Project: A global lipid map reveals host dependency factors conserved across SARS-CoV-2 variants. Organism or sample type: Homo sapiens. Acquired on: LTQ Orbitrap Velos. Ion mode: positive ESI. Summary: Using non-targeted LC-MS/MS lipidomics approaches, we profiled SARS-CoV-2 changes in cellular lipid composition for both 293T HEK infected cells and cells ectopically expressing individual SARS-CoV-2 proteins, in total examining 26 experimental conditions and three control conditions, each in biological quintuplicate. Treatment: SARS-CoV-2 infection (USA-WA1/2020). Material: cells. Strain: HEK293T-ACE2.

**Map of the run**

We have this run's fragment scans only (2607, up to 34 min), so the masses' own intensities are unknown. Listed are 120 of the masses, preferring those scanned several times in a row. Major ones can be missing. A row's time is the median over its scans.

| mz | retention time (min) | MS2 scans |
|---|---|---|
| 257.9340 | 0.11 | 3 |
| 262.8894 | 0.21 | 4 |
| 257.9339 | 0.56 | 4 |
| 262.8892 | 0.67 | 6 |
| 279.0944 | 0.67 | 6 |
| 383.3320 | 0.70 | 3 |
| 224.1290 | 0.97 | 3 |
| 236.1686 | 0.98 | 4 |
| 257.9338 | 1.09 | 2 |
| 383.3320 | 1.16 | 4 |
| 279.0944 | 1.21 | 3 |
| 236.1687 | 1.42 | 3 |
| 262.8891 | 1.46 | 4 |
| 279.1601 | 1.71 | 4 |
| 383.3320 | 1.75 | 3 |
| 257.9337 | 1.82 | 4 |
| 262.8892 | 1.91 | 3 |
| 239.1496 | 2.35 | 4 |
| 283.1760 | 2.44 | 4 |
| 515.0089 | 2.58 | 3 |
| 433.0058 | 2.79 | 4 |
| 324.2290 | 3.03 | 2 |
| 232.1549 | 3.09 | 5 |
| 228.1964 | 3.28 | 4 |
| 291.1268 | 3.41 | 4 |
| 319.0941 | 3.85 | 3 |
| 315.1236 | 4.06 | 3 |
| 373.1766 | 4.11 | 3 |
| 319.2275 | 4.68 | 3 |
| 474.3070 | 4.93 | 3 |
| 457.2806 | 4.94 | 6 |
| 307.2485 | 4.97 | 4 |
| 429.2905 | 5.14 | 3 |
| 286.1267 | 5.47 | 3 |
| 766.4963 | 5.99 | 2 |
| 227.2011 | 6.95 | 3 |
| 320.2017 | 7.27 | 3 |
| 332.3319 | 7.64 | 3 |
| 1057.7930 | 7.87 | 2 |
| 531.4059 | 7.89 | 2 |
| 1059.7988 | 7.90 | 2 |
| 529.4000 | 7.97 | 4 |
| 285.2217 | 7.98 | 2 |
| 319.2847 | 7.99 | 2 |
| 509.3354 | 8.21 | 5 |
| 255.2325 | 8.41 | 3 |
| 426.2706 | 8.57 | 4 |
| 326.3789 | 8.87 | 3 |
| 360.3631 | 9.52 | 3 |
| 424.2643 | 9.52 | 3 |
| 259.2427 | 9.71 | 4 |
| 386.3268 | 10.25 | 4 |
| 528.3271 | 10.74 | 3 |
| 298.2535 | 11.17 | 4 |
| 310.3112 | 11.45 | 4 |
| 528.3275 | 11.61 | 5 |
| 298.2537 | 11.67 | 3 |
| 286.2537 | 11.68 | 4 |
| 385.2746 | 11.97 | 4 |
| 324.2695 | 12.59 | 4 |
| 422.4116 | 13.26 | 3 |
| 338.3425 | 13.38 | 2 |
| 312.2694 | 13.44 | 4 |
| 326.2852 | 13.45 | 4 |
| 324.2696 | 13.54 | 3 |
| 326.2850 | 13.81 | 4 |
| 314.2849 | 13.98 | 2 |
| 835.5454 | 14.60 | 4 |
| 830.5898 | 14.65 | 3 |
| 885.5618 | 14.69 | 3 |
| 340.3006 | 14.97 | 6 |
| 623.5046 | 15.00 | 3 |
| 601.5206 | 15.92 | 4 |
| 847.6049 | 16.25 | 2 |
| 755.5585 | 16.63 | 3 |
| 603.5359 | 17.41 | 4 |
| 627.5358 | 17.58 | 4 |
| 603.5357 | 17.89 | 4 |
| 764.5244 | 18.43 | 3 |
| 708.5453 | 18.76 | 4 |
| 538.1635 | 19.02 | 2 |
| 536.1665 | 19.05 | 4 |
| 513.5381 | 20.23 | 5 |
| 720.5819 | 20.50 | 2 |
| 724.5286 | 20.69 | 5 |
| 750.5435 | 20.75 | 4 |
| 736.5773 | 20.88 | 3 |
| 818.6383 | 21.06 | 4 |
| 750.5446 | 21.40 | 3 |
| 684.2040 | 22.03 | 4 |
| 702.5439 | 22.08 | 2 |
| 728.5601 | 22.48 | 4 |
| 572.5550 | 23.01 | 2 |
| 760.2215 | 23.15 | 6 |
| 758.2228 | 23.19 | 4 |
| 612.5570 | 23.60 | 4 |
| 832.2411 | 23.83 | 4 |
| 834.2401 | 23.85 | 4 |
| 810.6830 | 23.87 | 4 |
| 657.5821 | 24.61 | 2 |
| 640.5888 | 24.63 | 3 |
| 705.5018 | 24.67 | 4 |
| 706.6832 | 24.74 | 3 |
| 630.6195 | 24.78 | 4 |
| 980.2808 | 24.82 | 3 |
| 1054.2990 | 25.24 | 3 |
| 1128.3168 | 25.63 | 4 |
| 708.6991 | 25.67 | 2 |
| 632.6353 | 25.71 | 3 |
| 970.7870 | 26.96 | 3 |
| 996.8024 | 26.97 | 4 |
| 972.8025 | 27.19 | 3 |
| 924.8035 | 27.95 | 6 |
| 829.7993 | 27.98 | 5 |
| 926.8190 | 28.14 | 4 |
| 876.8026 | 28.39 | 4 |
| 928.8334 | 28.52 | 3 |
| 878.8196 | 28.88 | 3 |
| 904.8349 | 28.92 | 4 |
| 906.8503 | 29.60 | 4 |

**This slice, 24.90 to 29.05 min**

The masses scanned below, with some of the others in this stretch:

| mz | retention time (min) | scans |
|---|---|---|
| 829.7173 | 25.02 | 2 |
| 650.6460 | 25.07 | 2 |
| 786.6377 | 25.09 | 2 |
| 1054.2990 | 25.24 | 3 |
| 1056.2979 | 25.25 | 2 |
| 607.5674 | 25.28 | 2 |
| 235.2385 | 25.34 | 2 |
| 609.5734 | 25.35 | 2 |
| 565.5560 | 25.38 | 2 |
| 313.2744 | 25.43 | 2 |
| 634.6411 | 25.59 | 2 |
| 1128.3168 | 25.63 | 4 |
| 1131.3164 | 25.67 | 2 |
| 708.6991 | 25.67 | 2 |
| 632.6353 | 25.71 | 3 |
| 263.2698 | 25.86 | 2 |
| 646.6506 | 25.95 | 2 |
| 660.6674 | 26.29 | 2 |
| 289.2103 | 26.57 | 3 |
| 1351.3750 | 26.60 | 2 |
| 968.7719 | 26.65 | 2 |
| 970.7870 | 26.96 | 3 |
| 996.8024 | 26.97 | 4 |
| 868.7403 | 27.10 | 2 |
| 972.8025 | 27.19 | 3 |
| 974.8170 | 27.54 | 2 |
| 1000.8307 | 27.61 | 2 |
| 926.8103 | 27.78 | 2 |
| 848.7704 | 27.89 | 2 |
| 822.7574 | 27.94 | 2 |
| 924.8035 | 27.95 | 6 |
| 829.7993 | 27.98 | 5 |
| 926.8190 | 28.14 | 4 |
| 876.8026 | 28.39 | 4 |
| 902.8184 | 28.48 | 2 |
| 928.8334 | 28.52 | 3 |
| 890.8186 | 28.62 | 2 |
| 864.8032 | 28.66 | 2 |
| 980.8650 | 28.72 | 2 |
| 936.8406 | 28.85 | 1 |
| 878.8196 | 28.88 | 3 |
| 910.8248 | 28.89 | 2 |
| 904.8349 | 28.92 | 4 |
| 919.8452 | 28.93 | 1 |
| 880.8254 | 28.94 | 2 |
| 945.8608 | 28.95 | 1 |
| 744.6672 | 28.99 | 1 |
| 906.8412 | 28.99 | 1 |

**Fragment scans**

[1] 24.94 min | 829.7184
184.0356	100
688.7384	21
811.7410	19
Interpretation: Tentative composition C48H98N2O6P+. This scan alone may not settle the call.

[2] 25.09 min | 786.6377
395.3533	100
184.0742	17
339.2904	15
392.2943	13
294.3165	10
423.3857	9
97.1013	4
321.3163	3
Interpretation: Fragment formulas: 395.3533 C25H47O3+, 392.2943 C20H43NO4P+, 339.2904 C21H39O3+, 184.0742 C5H15NO4P+. A weak lead: PE O-40:2, C45H88NO7P, [M+H]+.

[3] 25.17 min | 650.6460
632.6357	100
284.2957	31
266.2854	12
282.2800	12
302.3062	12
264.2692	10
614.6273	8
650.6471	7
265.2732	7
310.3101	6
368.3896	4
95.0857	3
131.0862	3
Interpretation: Assigned ions: 632.6357 C42H82NO2+, 302.3062 C18H40NO2+, 284.2957 C18H38NO+, 282.2800 C18H36NO+, 266.2854 C18H36N+, 264.2692 C18H34N+. A weak lead: Cer 42:1;O2, C42H83NO3, [M+H]+.

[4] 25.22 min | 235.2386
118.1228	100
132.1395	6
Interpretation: Tentative composition C12H31N2O2+.

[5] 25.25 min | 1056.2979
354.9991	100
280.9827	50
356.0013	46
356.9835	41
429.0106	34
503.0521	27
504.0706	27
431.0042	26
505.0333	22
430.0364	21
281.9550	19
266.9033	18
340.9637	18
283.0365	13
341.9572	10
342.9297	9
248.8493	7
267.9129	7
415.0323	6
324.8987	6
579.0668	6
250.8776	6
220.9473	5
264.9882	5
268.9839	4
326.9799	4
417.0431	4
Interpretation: Reads as siloxane background ion. This scan alone may not settle the call.

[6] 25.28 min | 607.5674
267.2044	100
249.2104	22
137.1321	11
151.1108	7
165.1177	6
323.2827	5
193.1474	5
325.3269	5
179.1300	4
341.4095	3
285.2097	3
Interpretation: Ion formula C39H75O4+; adduct and structure open. This scan alone may not settle the call. Some main peaks are unassigned, so the spectrum may be mixed.

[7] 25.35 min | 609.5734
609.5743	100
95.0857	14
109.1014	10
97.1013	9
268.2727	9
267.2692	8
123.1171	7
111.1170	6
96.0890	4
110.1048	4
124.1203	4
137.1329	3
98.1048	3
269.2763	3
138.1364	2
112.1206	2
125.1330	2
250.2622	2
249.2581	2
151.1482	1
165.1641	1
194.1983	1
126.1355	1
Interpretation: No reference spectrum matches. Formula: undetermined. By mass alone: 123.1171 C9H15+, 111.1170 C8H15+, 109.1014 C8H13+, 97.1013 C7H13+, 95.0857 C7H11+.

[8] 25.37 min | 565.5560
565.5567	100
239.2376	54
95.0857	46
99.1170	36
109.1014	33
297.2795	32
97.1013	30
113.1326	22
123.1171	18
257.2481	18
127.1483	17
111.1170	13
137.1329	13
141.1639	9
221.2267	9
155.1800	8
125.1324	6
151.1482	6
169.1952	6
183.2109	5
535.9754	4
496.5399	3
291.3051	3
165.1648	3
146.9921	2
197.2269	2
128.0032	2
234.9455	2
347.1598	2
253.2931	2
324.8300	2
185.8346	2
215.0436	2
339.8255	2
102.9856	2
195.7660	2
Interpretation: Tentative composition C37H73O3+. This ion alone may not settle the call.

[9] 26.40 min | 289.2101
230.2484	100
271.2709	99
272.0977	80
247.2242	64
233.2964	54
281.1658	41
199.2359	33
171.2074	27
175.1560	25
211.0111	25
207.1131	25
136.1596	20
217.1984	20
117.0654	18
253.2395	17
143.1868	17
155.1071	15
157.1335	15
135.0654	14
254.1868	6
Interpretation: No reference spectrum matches. Formula: undetermined.

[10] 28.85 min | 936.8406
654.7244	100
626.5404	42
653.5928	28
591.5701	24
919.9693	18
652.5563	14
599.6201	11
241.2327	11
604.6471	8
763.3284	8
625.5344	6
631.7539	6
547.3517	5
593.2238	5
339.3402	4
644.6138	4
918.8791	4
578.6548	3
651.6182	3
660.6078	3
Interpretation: Tentative composition C61H110NO5+. This scan alone may not settle the call.

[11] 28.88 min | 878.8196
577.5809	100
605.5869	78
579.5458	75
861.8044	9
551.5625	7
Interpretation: Tentative composition C55H108NO6+.

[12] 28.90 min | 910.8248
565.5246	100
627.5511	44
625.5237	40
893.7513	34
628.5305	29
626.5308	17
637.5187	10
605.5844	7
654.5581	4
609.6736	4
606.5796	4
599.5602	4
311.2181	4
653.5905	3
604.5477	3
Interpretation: Tentative composition C59H108NO5+. This ion alone may not settle the call.

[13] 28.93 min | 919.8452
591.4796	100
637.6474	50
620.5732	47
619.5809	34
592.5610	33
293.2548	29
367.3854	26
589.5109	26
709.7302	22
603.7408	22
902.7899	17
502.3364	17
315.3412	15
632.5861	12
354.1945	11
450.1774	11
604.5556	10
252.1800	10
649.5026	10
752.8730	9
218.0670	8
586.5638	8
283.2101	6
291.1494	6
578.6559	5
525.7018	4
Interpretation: Ion formula C57H111N2O6+; adduct and structure open. This ion alone may not settle the call.

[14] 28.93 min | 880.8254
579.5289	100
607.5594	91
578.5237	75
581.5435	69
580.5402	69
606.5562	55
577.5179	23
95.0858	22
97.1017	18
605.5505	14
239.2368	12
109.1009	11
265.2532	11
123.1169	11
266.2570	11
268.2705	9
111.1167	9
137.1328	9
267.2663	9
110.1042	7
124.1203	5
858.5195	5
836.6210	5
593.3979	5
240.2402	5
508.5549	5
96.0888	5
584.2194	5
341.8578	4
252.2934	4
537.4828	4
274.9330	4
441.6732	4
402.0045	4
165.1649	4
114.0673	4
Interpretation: Ion formula C55H108NO6+; adduct and structure open. The selected precursor is its M+2 isotope peak.

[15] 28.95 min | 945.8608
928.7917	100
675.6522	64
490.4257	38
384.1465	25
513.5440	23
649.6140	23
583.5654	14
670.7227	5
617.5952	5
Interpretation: Tentative composition C59H113N2O6+. This ion alone may not settle the call.

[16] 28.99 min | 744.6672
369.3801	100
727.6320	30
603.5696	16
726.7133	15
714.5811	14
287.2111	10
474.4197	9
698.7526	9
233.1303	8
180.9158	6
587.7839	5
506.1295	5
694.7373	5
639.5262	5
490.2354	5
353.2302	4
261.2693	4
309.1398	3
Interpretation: Tentative composition C51H86NO2+. This scan alone may not settle the call. Some main peaks are unassigned, so the spectrum may be mixed.

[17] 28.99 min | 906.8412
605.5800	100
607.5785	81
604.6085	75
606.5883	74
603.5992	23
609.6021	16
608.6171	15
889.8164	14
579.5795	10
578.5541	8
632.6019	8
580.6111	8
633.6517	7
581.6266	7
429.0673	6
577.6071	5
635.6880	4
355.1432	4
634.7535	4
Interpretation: Tentative composition C57H110NO6+. The selected precursor is its M+2 isotope peak.

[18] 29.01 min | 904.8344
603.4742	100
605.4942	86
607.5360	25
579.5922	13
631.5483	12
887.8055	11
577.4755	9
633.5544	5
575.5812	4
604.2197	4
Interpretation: Ion formula C57H110NO6+; adduct and structure open. This scan alone may not settle the call. Some main peaks are unassigned, so the spectrum may be mixed.

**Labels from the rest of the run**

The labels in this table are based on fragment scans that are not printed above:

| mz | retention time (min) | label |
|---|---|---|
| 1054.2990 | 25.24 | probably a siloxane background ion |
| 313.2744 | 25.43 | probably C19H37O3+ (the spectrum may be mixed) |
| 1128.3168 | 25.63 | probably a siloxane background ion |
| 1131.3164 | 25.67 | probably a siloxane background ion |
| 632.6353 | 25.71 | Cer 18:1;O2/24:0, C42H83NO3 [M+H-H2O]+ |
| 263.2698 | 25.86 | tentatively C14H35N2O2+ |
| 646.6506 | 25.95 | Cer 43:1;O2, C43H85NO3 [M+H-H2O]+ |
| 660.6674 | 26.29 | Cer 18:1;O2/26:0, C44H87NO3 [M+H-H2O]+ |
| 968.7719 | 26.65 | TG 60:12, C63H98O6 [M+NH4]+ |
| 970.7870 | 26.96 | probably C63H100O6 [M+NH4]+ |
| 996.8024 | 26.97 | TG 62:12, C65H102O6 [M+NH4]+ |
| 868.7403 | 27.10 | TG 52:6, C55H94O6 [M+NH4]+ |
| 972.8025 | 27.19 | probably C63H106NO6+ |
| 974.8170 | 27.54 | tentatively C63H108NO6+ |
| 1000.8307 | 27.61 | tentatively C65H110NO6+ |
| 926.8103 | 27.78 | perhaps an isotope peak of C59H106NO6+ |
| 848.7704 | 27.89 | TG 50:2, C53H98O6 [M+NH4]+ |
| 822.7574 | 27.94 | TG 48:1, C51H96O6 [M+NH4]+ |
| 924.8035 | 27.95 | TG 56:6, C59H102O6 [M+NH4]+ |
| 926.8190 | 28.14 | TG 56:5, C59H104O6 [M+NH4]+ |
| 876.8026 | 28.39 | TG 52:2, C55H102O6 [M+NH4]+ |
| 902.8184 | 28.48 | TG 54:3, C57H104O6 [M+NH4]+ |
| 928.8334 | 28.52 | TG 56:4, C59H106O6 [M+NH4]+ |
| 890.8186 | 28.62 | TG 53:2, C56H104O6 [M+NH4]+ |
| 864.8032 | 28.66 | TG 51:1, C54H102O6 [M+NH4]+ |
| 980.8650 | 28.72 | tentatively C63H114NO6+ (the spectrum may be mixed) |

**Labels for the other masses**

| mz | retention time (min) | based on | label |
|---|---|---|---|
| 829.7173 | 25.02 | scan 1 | tentatively C48H98N2O6P+ |
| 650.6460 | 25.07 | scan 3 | tentatively Cer 42:1;O2, C42H83NO3 [M+H]+ |
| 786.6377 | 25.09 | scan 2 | tentatively PE O-40:2, C45H88NO7P [M+H]+ |
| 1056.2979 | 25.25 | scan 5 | probably a siloxane background ion |
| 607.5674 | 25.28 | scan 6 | probably C39H75O4+ (the spectrum may be mixed) |
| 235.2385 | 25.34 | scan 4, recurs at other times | tentatively C12H31N2O2+ (perhaps background, or a peak's tail) |
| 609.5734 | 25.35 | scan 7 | unlabelled |
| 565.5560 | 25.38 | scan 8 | tentatively C37H73O3+ |
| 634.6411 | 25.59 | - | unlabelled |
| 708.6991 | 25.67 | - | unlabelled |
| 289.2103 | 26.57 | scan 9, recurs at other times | unlabelled (perhaps background, or a peak's tail) |
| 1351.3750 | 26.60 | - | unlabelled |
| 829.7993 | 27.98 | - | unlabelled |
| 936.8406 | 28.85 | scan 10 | tentatively C61H110NO5+ |
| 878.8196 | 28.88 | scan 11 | tentatively C55H108NO6+ |
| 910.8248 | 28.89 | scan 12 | tentatively C59H108NO5+ |
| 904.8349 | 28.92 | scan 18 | probably C57H110NO6+ (the spectrum may be mixed) |
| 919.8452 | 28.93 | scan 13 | probably C57H111N2O6+ |
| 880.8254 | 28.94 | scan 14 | perhaps an isotope peak of C55H108NO6+ |
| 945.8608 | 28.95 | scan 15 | tentatively C59H113N2O6+ |
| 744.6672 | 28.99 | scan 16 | tentatively C51H86NO2+ (the spectrum may be mixed) |
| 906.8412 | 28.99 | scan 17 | perhaps an isotope peak of C57H110NO6+ |